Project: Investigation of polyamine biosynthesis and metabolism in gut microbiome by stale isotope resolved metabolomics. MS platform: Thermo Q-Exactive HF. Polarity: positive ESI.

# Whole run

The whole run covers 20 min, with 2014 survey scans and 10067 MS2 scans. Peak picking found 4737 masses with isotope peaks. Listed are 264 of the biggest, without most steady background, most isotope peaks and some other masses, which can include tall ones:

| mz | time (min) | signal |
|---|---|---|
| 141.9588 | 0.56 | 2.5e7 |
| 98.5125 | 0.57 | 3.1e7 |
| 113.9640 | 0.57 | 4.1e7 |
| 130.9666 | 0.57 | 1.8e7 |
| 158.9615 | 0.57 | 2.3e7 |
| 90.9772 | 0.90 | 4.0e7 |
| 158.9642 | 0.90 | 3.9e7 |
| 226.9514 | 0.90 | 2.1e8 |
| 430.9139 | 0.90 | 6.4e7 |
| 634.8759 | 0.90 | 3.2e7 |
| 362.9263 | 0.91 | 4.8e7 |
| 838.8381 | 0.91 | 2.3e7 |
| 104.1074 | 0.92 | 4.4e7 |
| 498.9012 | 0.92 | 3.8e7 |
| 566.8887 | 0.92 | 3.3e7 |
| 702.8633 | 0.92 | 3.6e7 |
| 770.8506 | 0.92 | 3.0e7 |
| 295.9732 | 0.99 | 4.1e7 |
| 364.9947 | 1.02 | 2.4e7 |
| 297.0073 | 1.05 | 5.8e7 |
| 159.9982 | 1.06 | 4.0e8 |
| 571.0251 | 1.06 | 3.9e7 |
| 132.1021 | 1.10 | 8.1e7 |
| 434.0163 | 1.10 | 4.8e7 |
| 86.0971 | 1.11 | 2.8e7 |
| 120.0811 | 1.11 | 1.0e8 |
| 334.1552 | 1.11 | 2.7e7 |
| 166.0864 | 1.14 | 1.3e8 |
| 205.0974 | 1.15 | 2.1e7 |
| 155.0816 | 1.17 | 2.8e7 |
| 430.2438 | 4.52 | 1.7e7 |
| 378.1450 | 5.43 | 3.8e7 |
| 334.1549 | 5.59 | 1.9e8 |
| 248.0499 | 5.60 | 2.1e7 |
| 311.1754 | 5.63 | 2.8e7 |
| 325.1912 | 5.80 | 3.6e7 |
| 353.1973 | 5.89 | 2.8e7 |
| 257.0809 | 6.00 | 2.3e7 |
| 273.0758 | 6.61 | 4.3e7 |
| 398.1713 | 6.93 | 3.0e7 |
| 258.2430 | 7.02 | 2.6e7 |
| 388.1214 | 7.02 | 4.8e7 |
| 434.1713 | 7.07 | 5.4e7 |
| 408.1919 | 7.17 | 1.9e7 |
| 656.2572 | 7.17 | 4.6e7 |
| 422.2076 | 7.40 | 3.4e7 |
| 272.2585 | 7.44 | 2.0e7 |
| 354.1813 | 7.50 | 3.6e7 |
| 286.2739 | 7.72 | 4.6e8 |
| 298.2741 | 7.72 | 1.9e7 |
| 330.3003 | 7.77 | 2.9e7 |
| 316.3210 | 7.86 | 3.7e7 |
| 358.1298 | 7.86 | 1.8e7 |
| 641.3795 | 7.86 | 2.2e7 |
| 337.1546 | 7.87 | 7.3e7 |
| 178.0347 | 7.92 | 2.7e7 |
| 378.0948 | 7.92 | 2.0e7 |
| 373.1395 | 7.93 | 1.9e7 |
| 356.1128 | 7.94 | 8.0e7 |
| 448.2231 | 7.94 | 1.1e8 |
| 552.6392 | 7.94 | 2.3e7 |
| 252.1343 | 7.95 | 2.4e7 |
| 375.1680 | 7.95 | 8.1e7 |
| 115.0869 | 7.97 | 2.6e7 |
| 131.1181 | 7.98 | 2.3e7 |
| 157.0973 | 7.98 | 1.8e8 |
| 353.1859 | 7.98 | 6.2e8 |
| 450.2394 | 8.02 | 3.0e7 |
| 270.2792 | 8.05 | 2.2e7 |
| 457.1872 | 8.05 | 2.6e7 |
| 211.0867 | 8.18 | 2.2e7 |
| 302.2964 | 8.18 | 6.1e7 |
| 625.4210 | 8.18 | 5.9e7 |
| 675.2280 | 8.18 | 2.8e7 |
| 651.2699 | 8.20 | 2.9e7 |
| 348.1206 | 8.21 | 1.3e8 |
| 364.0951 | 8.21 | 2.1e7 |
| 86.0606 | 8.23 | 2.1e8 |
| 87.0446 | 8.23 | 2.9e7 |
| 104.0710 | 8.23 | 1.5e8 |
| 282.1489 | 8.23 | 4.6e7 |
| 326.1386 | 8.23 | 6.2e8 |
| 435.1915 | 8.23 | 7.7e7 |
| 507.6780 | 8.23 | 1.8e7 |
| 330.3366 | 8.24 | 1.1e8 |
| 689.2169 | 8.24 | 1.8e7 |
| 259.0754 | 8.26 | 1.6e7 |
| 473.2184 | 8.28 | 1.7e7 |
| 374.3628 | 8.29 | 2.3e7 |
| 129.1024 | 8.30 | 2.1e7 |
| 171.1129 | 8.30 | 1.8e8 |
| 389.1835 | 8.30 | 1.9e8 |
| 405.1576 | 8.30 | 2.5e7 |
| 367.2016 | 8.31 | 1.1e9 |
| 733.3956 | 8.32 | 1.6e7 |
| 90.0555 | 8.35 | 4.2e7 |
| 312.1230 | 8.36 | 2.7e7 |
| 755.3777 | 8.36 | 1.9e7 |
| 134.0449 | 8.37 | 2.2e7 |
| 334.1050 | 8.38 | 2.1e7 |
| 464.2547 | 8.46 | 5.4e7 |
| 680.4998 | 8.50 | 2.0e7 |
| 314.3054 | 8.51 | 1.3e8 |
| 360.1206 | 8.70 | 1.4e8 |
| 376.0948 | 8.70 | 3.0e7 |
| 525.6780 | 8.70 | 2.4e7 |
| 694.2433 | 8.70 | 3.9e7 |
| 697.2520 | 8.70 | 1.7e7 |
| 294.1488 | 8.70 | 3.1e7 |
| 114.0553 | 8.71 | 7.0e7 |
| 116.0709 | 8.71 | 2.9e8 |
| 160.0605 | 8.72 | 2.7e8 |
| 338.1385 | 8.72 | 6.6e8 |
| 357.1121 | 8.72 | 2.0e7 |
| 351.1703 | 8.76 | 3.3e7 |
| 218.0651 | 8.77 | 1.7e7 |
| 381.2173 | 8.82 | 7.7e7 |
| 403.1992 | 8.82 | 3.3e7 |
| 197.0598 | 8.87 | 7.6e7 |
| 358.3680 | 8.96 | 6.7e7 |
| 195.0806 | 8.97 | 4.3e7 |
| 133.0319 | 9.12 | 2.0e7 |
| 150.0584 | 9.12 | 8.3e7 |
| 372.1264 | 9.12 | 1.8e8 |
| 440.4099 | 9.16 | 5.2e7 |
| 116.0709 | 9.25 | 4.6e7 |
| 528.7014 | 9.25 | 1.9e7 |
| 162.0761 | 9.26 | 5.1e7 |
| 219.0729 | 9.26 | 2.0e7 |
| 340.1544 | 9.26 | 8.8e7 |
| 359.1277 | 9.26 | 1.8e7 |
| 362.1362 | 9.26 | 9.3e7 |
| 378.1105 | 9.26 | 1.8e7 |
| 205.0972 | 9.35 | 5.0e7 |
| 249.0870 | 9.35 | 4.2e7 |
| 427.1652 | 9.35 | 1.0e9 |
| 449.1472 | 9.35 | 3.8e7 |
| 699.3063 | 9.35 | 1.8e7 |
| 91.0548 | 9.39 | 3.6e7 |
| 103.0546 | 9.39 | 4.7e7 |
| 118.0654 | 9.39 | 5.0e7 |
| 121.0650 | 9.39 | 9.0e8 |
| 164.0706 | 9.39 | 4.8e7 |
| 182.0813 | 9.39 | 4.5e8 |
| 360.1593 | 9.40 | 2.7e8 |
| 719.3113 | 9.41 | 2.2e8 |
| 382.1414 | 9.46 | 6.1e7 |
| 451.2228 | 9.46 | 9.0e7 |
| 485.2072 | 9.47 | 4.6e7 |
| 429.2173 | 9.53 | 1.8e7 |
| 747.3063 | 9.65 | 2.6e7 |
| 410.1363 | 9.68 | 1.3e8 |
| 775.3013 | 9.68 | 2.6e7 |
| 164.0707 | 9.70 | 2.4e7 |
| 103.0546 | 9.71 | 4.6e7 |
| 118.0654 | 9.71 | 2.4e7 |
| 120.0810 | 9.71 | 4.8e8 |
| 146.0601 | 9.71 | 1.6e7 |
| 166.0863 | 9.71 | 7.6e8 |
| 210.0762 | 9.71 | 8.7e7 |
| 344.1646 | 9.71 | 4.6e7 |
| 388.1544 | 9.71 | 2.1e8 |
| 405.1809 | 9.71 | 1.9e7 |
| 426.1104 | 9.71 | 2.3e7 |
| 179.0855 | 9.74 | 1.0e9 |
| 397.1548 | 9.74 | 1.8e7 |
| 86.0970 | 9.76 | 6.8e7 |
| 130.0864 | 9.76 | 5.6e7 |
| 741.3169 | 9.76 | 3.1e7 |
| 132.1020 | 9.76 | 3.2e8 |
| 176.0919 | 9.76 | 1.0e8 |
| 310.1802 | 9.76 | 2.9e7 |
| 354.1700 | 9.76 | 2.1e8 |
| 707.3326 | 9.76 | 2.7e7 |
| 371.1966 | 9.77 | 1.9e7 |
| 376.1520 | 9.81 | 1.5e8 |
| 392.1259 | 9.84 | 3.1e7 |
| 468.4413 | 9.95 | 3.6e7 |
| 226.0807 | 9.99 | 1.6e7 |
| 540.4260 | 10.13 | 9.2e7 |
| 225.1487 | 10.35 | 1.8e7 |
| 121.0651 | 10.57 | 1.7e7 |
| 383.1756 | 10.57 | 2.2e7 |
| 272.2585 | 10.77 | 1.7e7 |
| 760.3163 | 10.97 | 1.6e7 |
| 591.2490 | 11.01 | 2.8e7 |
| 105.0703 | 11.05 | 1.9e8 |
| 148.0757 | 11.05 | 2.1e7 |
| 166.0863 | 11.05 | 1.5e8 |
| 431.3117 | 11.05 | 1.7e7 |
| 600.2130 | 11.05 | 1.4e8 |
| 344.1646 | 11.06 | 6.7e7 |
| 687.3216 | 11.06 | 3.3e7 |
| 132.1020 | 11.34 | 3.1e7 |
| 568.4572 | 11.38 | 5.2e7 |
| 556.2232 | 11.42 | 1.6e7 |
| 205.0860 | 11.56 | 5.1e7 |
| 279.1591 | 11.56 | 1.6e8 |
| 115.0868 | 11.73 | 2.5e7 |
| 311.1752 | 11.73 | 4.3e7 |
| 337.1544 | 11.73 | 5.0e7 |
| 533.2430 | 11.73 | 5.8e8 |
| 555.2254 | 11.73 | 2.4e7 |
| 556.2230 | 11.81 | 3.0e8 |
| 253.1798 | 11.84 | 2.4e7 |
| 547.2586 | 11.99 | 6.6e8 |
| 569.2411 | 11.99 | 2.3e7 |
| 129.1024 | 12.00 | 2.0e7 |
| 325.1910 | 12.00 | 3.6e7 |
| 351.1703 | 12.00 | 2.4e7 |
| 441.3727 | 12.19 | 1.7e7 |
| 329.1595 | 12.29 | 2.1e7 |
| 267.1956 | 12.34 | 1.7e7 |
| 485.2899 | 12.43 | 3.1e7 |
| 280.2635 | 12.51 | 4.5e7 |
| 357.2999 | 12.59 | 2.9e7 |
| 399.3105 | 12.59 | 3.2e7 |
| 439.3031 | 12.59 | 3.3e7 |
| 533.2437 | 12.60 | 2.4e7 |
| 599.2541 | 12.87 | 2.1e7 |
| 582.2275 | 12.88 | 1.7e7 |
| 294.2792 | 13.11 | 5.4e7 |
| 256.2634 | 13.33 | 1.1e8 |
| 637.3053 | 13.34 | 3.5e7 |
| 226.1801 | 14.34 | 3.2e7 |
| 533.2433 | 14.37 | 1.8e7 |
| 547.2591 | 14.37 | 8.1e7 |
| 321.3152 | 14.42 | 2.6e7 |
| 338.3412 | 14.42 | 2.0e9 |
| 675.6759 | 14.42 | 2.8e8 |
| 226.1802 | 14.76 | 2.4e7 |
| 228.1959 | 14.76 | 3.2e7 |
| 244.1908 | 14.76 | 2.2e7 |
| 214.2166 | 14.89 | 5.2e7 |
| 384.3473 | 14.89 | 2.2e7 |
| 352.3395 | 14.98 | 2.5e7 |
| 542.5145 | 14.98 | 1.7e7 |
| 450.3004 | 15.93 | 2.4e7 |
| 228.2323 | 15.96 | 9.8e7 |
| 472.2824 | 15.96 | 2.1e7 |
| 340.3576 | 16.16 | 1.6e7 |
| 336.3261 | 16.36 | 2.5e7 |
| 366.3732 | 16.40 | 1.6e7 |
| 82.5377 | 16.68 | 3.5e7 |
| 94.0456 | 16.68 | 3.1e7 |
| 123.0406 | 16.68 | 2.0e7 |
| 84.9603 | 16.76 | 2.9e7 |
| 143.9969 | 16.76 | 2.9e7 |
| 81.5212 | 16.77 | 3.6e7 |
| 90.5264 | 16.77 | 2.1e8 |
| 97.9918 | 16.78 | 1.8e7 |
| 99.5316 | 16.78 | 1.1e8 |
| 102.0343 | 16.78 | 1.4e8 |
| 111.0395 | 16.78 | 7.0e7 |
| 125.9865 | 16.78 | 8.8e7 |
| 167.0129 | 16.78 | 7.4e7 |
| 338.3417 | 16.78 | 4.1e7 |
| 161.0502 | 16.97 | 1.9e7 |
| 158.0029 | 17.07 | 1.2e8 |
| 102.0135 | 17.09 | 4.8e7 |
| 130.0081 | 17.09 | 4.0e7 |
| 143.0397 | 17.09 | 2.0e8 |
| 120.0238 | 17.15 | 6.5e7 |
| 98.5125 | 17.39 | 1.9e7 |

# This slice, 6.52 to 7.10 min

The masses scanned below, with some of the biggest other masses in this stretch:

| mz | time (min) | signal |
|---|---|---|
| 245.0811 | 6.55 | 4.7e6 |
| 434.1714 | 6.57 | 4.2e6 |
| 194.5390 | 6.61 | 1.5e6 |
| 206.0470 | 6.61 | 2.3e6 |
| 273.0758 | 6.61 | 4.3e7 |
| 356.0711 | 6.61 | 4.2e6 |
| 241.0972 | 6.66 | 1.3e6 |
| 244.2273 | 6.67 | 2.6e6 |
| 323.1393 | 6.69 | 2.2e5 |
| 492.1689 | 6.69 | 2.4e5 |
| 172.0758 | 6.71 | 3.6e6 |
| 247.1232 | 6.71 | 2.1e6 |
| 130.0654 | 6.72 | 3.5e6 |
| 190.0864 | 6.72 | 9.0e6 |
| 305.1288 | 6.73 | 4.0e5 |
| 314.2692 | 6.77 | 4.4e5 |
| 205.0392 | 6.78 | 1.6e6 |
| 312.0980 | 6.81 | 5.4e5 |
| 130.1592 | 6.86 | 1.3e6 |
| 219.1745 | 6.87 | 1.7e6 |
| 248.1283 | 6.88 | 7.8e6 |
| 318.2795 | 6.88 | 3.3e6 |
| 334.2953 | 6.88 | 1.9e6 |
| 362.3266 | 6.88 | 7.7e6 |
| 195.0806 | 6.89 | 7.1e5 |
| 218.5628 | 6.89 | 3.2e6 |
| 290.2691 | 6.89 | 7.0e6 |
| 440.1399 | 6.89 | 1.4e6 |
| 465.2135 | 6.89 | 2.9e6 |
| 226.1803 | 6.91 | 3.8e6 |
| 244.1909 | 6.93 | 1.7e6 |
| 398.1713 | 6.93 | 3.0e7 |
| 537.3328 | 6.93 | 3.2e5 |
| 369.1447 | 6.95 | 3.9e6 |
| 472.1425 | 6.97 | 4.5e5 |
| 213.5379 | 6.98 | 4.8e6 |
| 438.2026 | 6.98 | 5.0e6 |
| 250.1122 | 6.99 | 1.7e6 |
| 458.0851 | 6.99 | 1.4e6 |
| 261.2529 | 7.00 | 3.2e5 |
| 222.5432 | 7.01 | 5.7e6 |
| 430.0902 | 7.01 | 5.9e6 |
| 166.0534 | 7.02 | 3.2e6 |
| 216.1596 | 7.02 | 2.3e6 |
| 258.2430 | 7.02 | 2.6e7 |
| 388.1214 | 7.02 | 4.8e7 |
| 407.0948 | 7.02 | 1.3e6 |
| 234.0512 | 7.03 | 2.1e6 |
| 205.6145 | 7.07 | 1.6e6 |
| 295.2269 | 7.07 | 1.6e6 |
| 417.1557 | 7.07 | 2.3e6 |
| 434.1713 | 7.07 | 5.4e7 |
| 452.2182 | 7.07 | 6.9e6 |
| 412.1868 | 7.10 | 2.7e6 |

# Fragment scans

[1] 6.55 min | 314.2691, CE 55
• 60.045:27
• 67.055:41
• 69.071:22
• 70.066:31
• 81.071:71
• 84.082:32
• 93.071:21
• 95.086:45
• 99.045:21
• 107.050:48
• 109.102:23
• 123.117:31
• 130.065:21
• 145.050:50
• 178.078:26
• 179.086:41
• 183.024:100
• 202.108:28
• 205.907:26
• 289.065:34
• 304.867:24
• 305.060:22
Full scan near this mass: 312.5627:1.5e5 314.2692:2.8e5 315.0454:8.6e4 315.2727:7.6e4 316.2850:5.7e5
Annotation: Ion formula C18H36NO3+; adduct and structure open.

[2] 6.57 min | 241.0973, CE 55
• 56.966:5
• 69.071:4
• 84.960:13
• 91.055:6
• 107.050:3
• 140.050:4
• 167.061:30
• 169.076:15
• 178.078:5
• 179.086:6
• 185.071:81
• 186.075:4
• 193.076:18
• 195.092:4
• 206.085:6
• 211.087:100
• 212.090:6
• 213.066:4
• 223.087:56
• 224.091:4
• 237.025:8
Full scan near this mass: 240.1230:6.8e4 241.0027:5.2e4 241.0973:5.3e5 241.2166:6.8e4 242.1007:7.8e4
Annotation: Likely formula C14H12N2O2 ([M+H]+, ion C14H13N2O2+). Estimated probability 1.00.
Ranked candidates for C14H12N2O2 [M+H]+: 3-hydroxy-1-(9H-pyrido[3,4-b]indol-1-yl)propan-1-one, O=C(CCO)c1nccc2c1[nH]c1ccccc12 (in silico), p=0.18; something else, p=0.82
Peak assignments: 223.087 C14H11N2O+ loss of H2O; 213.066 C12H9N2O2+ loss of C2H4; 211.087 C13H11N2O+ loss of CH2O; 195.092 C13H11N2+ loss of CH2O2; 193.076 C13H9N2+ loss of CH4O2; 185.071 C11H9N2O+ loss of C3H4O; 169.076 C11H9N2+ loss of C3H4O2; 167.061 C11H7N2+ loss of C3H6O2; 140.050 C10H6N+ loss of C4H7NO2; 91.055 C7H7+ loss of C7H6N2O2

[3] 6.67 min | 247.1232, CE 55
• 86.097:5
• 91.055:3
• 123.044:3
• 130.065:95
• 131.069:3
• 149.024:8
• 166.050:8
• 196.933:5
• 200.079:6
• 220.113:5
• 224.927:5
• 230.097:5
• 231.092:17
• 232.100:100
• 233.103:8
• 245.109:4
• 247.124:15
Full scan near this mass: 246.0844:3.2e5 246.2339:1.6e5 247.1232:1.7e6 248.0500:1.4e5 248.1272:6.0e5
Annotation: Likely formula C17H14N2 ([M+H]+, ion C17H15N2+). Estimated probability 0.99. Likely class: Indoles and derivatives.
Ranked candidates for C17H14N2 [M+H]+: 3-(1H-indol-3-yl)-2-methyl-1H-indole, Cc1[nH]c2ccccc2c1-c1c[nH]c2ccccc12, p=0.13; 2-(1H-indol-2-yl)-3-methyl-1H-indole, Cc1c(-c2cc3ccccc3[nH]2)[nH]c2ccccc12, p=0.03; 3-(1H-indol-3-yl)-7-methyl-1H-indole, Cc1cccc2c(-c3c[nH]c4ccccc34)c[nH]c12, p=0.03; something else, p=0.81
Peak assignments: 247.124 C17H15N2+ precursor; 232.100 C16H12N2+•; 231.092 C16H11N2+ loss of CH4; 230.097 C17H12N+ loss of NH3; 220.113 C16H14N+ loss of HCN; 130.065 C9H8N+ loss of C8H7N

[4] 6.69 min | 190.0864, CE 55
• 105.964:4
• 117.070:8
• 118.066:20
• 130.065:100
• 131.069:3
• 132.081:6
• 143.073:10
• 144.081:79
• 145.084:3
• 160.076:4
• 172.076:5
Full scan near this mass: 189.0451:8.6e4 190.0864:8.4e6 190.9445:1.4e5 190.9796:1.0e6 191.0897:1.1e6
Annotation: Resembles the [M+H]+ spectrum of 2-hydroxy-3-(1H-indol-3-yl)butanoic acid (CC(c1c[nH]c2ccccc12)C(O)C(=O)O, m/z 220.0968); the precursor differs by -CH2O. Likely C11H11NO2, observed as [M+H]+. The link is tentative.
Peak assignments: 172.076 C11H10NO+ loss of H2O; 160.076 C10H10NO+ loss of CH2O; 144.081 C10H10N+ loss of CH2O2; 132.081 C9H10N+ loss of C2H2O2; 130.065 C9H8N+ loss of C2H4O2; 118.066 C8H8N+ loss of C3H4O2

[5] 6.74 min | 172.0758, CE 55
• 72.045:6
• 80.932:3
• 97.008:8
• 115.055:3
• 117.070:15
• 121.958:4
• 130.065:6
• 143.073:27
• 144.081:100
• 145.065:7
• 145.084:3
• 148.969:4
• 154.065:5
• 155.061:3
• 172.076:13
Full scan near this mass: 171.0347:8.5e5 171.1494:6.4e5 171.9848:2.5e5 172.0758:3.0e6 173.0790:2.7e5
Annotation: Elutes with scan 4, and together they fit one molecule, C11H11NO2, as [M+H]+ there and [M+H-H2O]+ here. That would make the ion C11H10NO+.
Ranked candidates for C11H9NO [M+H]+: 2-(1H-indol-3-yl)prop-2-enal, C=C(C=O)c1c[nH]c2ccccc12, p=0.34; something else, p=0.66
Peak assignments: 172.076 C11H10NO+ precursor; 154.065 C11H8N+ loss of H2O; 145.065 C10H9O+ loss of HCN; 144.081 C10H10N+ loss of CO; 143.073 C10H9N+•; 130.065 C9H8N+ loss of C2H2O; 117.070 C9H9+ loss of C2HNO; 72.045 C3H6NO+ loss of C8H4

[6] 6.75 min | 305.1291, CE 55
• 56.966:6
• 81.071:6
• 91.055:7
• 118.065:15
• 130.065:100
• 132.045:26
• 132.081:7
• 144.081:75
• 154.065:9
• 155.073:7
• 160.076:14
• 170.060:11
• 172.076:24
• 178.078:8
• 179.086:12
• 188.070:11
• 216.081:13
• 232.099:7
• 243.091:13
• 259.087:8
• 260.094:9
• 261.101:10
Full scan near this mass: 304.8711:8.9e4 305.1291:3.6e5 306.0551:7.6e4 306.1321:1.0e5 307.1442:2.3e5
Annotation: Likely formula C19H16N2O2 ([M+H]+, ion C19H17N2O2+). Estimated probability 0.97. Likely class: Indoles and derivatives.
Peak assignments: 259.087 C17H11N2O+ loss of C2H6O; 216.081 C16H10N+ loss of C3H7NO2; 179.086 C14H11+ loss of C5H6N2O2; 172.076 C11H10NO+ loss of C8H7NO; 170.060 C11H8NO+ loss of C8H9NO; 160.076 C10H10NO+ loss of C9H7NO; 154.065 C11H8N+ loss of C8H9NO2; 144.081 C10H10N+ loss of C9H7NO2; 132.081 C9H10N+ loss of C10H7NO2; 132.045 C8H6NO+ loss of C11H11NO; 130.065 C9H8N+ loss of C10H9NO2; 118.065 C8H8N+ loss of C11H9NO2; 91.055 C7H7+; 81.071 C6H9+

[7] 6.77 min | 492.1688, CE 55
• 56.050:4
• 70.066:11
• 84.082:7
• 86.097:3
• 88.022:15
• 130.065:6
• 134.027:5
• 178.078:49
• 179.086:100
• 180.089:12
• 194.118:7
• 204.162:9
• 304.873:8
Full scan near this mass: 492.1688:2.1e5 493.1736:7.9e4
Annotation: Small ions: 130.065 C9H8N+, 84.082 C5H10N+, 70.066 C4H8N+. Formula: undetermined. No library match.

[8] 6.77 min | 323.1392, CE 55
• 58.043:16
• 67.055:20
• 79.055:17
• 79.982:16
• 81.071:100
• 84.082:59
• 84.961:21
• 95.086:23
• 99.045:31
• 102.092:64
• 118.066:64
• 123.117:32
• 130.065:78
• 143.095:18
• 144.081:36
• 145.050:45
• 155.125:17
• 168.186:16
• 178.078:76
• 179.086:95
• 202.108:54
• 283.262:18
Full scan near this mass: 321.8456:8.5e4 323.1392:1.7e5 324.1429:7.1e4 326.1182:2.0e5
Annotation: Ion formula C19H19N2O3+; adduct and structure open. Another ion of the same compound would help confirm this. Estimated probability 0.92.
Peak assignments: 179.086 C14H11+ loss of C5H8N2O3; 178.078 C14H10+•; 144.081 C10H10N+ loss of C9H9NO3; 130.065 C9H8N+ loss of C10H11NO3; 118.066 C8H8N+; 102.092 C5H12NO+; 99.045 C5H7O2+; 95.086 C7H11+; 84.082 C5H10N+; 81.071 C6H9+; 79.055 C6H7+; 67.055 C5H7+

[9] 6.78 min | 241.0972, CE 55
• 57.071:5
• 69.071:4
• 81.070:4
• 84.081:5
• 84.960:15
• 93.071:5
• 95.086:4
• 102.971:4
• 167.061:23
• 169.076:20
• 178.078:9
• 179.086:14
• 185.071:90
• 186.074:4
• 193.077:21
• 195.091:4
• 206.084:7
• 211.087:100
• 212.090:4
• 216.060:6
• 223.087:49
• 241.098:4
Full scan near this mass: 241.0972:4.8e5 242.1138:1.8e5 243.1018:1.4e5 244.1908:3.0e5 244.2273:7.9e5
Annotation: Likely formula C14H12N2O2 ([M+H]+, ion C14H13N2O2+). Estimated probability 0.99.
Ranked candidates for C14H12N2O2 [M+H]+: 3-hydroxy-1-(9H-pyrido[3,4-b]indol-1-yl)propan-1-one, O=C(CCO)c1nccc2c1[nH]c1ccccc12 (in silico), p=0.18; something else, p=0.82
Peak assignments: 241.098 C14H13N2O2+ precursor; 223.087 C14H11N2O+ loss of H2O; 211.087 C13H11N2O+ loss of CH2O; 193.077 C13H9N2+ loss of CH4O2; 185.071 C11H9N2O+ loss of C3H4O; 169.076 C11H9N2+ loss of C3H4O2; 167.061 C11H7N2+ loss of C3H6O2; 93.071 C7H9+ loss of C7H4N2O2; 81.070 C6H9+ loss of C8H4N2O2

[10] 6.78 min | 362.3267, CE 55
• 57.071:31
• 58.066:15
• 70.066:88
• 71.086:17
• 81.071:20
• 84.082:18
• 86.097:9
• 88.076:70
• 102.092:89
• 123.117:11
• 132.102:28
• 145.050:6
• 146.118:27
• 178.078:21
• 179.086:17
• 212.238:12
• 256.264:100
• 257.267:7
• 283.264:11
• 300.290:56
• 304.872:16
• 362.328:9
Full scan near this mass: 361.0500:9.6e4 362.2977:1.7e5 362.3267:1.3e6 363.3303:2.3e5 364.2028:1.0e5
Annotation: Ion formula C20H44NO4+; adduct and structure open. Estimated probability 1.00.
Ranked candidates: CCCCCCCCCCCCN(CCOCCO)CCOCCO as [M+H]+, p=0.22; CCCCCCCCCCCC[N+](CCO)(CCO)CCOCCO as [M]+ (in silico), p=0.07; something else, p=0.71
Peak assignments: 362.328 C20H44NO4+ precursor; 283.264 C18H35O2+; 256.264 C16H34NO+ loss of C4H10O3; 212.238 C14H30N+ loss of C6H14O4; 146.118 C7H16NO2+; 132.102 C6H14NO2+; 123.117 C9H15+; 102.092 C5H12NO+; 88.076 C4H10NO+; 86.097 C5H12N+; 84.082 C5H10N+; 81.071 C6H9+; 71.086 C5H11+; 70.066 C4H8N+; 58.066 C3H8N+; 57.071 C4H9+

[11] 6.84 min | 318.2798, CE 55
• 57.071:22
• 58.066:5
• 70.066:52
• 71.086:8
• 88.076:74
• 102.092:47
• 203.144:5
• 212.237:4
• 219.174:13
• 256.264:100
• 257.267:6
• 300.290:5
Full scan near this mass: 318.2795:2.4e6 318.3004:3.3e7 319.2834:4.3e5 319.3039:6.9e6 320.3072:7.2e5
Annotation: Ion formula C21H36NO+; adduct and structure open. Estimated probability 0.94. The spectrum may be mixed.
Peak assignments: 219.174 C15H23O+ loss of C6H13N; 203.144 C14H19O+ loss of C7H17N; 102.092 C5H12NO+; 88.076 C4H10NO+; 71.086 C5H11+; 70.066 C4H8N+; 58.066 C3H8N+; 57.071 C4H9+

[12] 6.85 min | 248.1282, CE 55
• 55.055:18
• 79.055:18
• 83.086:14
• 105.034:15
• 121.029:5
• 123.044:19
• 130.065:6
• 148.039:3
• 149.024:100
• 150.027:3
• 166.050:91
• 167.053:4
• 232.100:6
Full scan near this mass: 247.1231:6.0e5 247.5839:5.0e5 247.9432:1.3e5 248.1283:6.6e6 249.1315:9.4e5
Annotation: Likely formula C14H17NO3 ([M+H]+, ion C14H18NO3+). Estimated probability 0.98. Likely class: Benzene and substituted derivatives.
Peak assignments: 166.050 C8H8NO3+ loss of C6H10; 149.024 C8H5O3+ loss of C6H13N; 130.065 C9H8N+ loss of C5H10O3; 123.044 C7H7O2+ loss of C7H11NO; 121.029 C7H5O2+ loss of C7H13NO; 105.034 C7H5O+ loss of C7H13NO2; 83.086 C6H11+ loss of C8H7NO3; 79.055 C6H7+ loss of C8H11NO3; 55.055 C4H7+ loss of C10H11NO3

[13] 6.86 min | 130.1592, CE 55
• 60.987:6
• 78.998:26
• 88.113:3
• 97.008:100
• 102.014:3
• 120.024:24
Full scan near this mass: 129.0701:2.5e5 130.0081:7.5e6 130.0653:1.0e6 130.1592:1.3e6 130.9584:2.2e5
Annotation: Best ion formula, uncertain: C8H20N+. May be an in-source fragment. Some main peaks are unassigned, so the spectrum may be mixed. The spectrum may be mixed.

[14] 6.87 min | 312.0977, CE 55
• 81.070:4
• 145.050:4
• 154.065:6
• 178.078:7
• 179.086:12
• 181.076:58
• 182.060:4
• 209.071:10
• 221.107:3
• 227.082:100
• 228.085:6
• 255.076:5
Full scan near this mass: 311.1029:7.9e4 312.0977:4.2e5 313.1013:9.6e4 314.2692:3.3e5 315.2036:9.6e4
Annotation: Likely formula C16H13N3O4 ([M+H]+, ion C16H14N3O4+). Estimated probability 0.98.
Ranked candidates for C16H13N3O4 [M+H]+: CC(=O)c1nc(C(=O)NCC(=O)O)cc2c1[nH]c1ccccc12 (in silico), p=0.17; something else, p=0.83
Peak assignments: 227.082 C13H11N2O2+ loss of C3H3NO2; 209.071 C13H9N2O+ loss of C3H5NO3; 181.076 C12H9N2+ loss of C4H5NO4; 179.086 C14H11+ loss of C2H3N3O4; 154.065 C11H8N+ loss of C5H6N2O4; 81.070 C6H9+

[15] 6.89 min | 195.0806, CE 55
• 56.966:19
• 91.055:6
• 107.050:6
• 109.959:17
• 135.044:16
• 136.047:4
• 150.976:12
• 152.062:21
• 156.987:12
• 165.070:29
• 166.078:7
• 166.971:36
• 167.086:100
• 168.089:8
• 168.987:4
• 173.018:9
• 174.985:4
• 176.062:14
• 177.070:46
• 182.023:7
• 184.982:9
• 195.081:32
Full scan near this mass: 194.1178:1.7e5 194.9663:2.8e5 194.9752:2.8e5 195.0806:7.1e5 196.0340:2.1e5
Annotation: Ion formula C14H11O+; adduct and structure open. Estimated probability 0.96.
Peak assignments: 195.081 C14H11O+ precursor; 177.070 C14H9+ loss of H2O; 176.062 C14H8+•; 167.086 C13H11+ loss of CO; 165.070 C13H9+ loss of CH2O; 152.062 C12H8+•; 107.050 C7H7O+ loss of C7H4; 91.055 C7H7+ loss of C7H4O

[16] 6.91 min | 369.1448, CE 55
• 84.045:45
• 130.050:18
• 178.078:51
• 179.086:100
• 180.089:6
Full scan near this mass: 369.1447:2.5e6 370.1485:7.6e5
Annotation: Likely formula C20H20N2O5 ([M+H]+, ion C20H21N2O5+). Estimated probability 0.88. Likely class: Carboxylic acids and derivatives.
Ranked candidates: Fmoc-glutamine, NC(=O)CCC(NC(=O)OCC1c2ccccc2-c2ccccc21)C(=O)O as [M+H]+, p=0.50; O=C(O)C1CCC(=O)N1C(=O)OCC1c2ccccc2-c2ccccc21 as [M+NH4]+, p=0.04; O=C1CC(C(=O)O)N(C(=O)OCC2c3ccccc3-c3ccccc32)C1 as [M+NH4]+, p=0.03; something else, p=0.43
Peak assignments: 179.086 C14H11+ loss of C6H10N2O5; 178.078 C14H10+•; 130.050 C5H8NO3+; 84.045 C4H6NO+

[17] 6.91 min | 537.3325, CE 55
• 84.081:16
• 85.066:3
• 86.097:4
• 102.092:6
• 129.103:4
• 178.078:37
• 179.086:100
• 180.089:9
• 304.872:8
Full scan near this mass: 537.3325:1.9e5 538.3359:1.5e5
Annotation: Small ions: 102.092 C5H12NO+, 84.081 C5H10N+. Possible markers: 84.081 (lysine or pipecolate immonium). Formula: undetermined. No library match.

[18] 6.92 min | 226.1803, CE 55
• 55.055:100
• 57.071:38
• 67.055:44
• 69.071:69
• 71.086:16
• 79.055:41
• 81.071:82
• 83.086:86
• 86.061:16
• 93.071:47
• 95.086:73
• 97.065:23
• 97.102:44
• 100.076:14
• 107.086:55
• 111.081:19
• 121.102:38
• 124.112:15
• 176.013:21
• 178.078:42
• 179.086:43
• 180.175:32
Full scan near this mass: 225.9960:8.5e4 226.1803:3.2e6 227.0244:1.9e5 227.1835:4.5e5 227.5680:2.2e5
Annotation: Ion formula C13H24NO2+; adduct and structure open. Estimated probability 1.00.
Peak assignments: 180.175 C12H22N+ loss of CH2O2; 124.112 C8H14N+ loss of C5H10O2; 121.102 C9H13+ loss of C4H11NO2; 111.081 C7H11O+ loss of C6H13NO; 107.086 C8H11+ loss of C5H13NO2; 100.076 C5H10NO+ loss of C8H14O; 97.102 C7H13+ loss of C6H11NO2; 97.065 C6H9O+ loss of C7H15NO; 95.086 C7H11+ loss of C6H13NO2; 93.071 C7H9+ loss of C6H15NO2; 86.061 C4H8NO+ loss of C9H16O; 83.086 C6H11+ loss of C7H13NO2; 81.071 C6H9+ loss of C7H15NO2; 79.055 C6H7+ loss of C7H17NO2; 71.086 C5H11+ loss of C8H13NO2; 69.071 C5H9+ loss of C8H15NO2; 67.055 C5H7+ loss of C8H17NO2; 57.071 C4H9+ loss of C9H15NO2; 55.055 C4H7+ loss of C9H17NO2

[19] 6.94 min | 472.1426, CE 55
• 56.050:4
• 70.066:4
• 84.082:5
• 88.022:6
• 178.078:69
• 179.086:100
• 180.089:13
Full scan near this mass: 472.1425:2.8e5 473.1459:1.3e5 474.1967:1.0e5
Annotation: Formula candidates: C24H26NO7S+, score 0.43. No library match.

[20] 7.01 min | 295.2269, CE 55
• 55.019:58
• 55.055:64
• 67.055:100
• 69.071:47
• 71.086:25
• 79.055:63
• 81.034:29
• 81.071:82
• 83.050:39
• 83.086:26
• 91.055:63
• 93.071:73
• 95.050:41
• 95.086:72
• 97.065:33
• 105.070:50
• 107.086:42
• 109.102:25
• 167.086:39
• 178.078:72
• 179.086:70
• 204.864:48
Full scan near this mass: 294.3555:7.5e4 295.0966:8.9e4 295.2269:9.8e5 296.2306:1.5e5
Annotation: Tentative: FA 18:3;O (C18H30O3, [M+H]+). Class: fatty acid.
Peak assignments: 109.102 C8H13+ loss of C10H18O3; 107.086 C8H11+ loss of C10H20O3; 105.070 C8H9+ loss of C10H22O3; 97.065 C6H9O+ loss of C12H22O2; 95.086 C7H11+; 95.050 C6H7O+; 93.071 C7H9+; 91.055 C7H7+; 83.086 C6H11+; 83.050 C5H7O+; 81.071 C6H9+; 81.034 C5H5O+; 79.055 C6H7+; 71.086 C5H11+; 69.071 C5H9+; 67.055 C5H7+; 55.055 C4H7+

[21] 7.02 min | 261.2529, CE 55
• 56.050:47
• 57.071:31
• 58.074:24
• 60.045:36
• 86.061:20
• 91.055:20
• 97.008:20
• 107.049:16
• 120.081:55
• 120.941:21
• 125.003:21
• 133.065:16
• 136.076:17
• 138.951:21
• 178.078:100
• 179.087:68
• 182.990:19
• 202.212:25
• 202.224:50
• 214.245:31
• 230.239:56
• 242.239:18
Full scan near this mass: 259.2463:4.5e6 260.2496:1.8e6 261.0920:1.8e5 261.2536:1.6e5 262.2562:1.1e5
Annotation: Formula: undetermined. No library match. The spectrum may be mixed.

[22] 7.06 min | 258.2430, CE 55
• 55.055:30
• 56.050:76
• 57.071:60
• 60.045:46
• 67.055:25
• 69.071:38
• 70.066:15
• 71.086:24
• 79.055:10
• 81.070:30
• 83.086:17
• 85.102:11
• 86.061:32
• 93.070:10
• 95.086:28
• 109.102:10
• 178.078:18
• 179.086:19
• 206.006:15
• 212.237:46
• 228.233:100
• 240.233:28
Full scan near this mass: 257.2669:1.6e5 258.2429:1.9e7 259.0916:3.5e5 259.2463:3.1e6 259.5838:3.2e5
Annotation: Ion formula C15H32NO2+; adduct and structure open. Estimated probability 1.00.
Peak assignments: 240.233 C15H30NO+ loss of H2O; 228.233 C14H30NO+ loss of CH2O; 212.237 C14H30N+ loss of CH2O2; 109.102 C8H13+; 95.086 C7H11+; 93.070 C7H9+; 86.061 C4H8NO+ loss of C11H24O; 85.102 C6H13+ loss of C9H19NO2; 83.086 C6H11+ loss of C9H21NO2; 81.070 C6H9+; 79.055 C6H7+; 71.086 C5H11+ loss of C10H21NO2; 70.066 C4H8N+ loss of C11H24O2; 69.071 C5H9+ loss of C10H23NO2; 67.055 C5H7+; 60.045 C2H6NO+ loss of C13H26O; 57.071 C4H9+; 56.050 C3H6N+; 55.055 C4H7+

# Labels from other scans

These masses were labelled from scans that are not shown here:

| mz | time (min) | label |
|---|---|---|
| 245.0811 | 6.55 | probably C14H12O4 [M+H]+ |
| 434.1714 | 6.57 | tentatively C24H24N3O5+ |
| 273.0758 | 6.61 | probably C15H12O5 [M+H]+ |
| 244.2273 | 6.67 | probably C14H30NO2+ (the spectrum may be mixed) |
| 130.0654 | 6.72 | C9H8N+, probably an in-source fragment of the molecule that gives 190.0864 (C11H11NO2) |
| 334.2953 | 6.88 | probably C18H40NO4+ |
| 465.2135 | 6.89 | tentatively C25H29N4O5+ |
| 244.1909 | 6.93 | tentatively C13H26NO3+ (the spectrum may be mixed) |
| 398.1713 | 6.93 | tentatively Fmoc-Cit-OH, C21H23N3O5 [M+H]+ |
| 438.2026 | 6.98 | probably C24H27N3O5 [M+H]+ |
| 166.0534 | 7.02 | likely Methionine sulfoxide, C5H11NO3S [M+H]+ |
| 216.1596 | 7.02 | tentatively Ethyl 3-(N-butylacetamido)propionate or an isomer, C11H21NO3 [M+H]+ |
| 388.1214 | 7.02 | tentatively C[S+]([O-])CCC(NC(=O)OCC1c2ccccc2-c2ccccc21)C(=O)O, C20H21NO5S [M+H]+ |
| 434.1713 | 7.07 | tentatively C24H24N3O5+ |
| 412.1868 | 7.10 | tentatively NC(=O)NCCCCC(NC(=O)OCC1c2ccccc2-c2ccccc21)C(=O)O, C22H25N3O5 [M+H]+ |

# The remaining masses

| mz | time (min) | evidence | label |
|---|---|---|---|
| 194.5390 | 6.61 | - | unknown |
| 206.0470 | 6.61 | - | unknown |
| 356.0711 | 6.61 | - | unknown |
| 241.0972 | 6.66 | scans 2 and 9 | probably C14H12N2O2 [M+H]+ |
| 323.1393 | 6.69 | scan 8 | probably C19H19N2O3+ |
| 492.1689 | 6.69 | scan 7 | unknown |
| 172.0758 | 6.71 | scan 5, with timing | probably [M+H-H2O]+ of the molecule that gives 190.0864 (C11H11NO2) |
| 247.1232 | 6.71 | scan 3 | probably C17H14N2 [M+H]+ |
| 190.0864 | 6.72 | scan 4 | probably C11H11NO2 [M+H]+ |
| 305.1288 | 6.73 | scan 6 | probably C19H16N2O2 [M+H]+ |
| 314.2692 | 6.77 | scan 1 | probably C18H36NO3+ |
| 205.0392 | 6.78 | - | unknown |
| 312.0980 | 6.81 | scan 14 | probably C16H13N3O4 [M+H]+ |
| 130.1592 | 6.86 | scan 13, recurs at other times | tentatively C8H20N+ (the spectrum may be mixed) (perhaps background, or a peak's tail) |
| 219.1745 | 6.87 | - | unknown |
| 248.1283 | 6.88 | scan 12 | probably C14H17NO3 [M+H]+ |
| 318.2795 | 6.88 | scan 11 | C21H36NO+ (the spectrum may be mixed) |
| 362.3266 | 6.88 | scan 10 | C20H44NO4+ |
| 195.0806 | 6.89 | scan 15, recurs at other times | C14H11O+ (perhaps background, or a peak's tail) |
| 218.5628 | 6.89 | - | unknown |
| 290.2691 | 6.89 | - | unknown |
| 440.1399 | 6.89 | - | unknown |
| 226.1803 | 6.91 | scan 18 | C13H24NO2+ |
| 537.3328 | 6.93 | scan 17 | unknown |
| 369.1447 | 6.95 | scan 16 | probably C20H20N2O5 [M+H]+ |
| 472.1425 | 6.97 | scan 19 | unknown |
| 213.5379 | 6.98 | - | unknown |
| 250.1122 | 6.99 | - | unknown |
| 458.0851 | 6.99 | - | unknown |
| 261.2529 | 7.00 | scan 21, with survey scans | probably an isotope peak of 260.2497 |
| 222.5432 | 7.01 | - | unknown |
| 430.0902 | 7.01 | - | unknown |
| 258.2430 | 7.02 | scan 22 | C15H32NO2+ |
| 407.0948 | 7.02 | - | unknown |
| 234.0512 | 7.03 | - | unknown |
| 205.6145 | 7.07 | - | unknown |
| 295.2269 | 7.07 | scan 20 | tentatively FA 18:3;O or an isomer, C18H30O3 [M+H]+ |
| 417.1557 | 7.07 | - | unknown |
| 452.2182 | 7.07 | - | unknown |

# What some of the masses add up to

- At 6.72 min, 3 masses probably come from one molecule, C11H11NO2: 190.0864 [M+H]+, 172.0758 [M+H-H2O]+ and 130.0654 fragment.